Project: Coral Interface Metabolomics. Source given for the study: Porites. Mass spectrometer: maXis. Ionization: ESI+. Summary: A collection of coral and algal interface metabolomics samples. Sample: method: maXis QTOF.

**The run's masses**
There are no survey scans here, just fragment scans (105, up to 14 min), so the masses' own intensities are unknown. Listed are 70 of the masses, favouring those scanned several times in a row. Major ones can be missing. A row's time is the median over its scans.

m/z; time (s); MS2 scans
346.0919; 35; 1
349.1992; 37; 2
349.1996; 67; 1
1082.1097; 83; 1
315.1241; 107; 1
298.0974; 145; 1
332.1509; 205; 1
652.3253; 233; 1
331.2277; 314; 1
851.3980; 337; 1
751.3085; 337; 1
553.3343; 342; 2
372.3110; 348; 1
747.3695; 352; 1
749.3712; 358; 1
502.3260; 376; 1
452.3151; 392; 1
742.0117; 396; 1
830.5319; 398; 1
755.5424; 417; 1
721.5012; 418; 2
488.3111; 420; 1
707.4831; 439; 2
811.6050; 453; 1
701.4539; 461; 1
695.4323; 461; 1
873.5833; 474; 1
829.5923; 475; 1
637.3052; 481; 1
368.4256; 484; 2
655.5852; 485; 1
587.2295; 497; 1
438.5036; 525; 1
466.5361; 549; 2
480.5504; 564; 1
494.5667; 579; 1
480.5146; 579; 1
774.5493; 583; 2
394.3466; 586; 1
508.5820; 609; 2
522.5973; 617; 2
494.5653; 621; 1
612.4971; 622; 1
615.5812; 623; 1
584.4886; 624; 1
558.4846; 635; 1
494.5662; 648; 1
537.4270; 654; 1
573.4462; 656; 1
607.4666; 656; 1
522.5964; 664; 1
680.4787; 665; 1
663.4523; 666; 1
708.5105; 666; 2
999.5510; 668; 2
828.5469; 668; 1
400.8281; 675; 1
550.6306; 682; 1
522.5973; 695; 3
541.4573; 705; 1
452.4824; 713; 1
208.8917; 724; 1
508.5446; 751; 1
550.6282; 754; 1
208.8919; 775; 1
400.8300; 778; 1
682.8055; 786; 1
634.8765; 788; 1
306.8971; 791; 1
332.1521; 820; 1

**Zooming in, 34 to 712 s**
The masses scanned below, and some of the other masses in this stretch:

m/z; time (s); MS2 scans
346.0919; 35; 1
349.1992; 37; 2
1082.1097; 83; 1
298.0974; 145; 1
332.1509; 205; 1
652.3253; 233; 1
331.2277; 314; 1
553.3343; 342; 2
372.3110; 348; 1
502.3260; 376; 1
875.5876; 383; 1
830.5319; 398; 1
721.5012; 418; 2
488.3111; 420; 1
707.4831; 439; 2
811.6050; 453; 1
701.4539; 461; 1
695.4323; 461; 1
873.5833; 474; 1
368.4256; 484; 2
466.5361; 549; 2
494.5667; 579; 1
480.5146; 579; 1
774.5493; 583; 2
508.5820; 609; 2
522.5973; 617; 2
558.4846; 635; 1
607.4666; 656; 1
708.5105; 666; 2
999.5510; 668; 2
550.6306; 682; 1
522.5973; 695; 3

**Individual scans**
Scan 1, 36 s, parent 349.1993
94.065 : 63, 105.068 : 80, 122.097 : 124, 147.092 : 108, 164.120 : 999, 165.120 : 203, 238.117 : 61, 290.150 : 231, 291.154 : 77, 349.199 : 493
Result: Low-mass fragments fit 122.097 C8H12N+, 94.065 C6H8N+.

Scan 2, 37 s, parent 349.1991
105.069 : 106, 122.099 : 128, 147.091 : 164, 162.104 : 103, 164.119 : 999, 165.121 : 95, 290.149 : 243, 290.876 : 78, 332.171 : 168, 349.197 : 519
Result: Formula candidates: C16H25N6O3+ 0.28. Low-mass fragments fit 147.091 C9H11N2+, 105.069 C8H9+.

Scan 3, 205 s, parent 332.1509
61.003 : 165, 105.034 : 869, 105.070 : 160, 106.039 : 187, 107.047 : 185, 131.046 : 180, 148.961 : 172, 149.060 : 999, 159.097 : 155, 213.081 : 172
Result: Best ion formula, uncertain: C18H22NO5+. This scan alone may not settle the call.

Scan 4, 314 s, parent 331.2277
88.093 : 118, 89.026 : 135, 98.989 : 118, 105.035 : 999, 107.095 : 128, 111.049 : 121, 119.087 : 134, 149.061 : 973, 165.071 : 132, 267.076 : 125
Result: Not annotated.

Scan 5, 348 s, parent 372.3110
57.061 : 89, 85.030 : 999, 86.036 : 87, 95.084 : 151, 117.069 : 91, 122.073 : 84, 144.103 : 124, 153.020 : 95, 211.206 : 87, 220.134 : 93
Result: Ion formula C21H42NO4+; adduct and structure open.

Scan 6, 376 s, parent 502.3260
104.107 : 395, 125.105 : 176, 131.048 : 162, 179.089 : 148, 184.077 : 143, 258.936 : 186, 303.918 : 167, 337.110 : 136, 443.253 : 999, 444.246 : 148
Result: Best ion formula, uncertain: C24H50NNaO6P+.

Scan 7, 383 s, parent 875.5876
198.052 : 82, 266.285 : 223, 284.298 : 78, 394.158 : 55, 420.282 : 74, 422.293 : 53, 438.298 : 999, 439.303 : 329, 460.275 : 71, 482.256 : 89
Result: Best ion formula, uncertain: C42H89N2O12P2+. This ion alone may not settle the call.
Assigned peaks: 198.052 C5H13NO5P+; 266.285 C18H36N+

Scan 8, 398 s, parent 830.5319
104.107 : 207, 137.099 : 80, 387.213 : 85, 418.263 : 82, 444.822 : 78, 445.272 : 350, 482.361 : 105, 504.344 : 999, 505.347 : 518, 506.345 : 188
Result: Low-mass fragments fit 104.107 C5H14NO+.

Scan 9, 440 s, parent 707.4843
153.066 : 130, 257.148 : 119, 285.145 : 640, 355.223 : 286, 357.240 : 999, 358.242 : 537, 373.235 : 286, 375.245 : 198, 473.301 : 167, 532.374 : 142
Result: Low-mass fragments fit 153.066 C7H9N2O2+.

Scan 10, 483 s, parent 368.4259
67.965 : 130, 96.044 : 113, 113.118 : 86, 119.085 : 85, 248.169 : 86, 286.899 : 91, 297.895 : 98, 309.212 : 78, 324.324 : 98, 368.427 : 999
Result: Best ion formula, uncertain: C25H54N+. This scan alone may not settle the call.

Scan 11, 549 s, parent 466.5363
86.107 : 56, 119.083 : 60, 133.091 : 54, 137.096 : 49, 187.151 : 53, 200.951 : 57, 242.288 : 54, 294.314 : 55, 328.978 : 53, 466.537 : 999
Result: Best ion formula, uncertain: C32H68N+. This scan alone may not settle the call.

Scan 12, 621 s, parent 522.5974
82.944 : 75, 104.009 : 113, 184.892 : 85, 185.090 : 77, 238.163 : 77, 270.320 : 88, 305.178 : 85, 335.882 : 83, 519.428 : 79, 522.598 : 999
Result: Best ion formula, uncertain: C36H76N+. This scan alone may not settle the call.

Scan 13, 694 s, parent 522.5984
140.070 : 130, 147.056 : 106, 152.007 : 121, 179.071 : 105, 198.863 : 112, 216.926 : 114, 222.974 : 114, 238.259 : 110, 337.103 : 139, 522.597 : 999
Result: Best ion formula, uncertain: C36H76N+. This scan alone may not settle the call. Some main peaks are unassigned, so the spectrum may be mixed.

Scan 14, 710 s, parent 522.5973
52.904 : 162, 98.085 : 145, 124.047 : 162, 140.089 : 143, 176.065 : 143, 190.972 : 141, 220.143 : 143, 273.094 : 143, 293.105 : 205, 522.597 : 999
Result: Best ion formula, uncertain: C36H76N+. This scan alone may not settle the call. Some main peaks are unassigned, so the spectrum may be mixed.

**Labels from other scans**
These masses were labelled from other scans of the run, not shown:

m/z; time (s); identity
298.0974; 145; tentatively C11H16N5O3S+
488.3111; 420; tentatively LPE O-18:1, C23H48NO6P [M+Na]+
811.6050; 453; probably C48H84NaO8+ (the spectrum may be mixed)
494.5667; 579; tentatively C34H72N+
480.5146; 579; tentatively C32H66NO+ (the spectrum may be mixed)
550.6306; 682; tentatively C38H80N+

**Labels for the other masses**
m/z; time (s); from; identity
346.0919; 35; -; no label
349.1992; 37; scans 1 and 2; no label
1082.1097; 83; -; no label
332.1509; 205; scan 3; tentatively C18H22NO5+
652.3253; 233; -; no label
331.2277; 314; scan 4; no label
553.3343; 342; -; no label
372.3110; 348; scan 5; probably C21H42NO4+
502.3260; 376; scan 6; tentatively C24H50NNaO6P+
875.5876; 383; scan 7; tentatively C42H89N2O12P2+
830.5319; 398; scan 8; no label
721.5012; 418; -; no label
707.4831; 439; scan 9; no label
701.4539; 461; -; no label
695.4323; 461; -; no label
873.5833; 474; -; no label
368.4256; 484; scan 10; tentatively C25H54N+
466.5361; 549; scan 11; tentatively C32H68N+
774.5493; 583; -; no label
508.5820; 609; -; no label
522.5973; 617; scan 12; tentatively C36H76N+
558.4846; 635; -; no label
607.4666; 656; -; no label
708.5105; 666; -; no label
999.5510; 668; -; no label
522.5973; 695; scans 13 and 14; tentatively C36H76N+ (the spectrum may be mixed)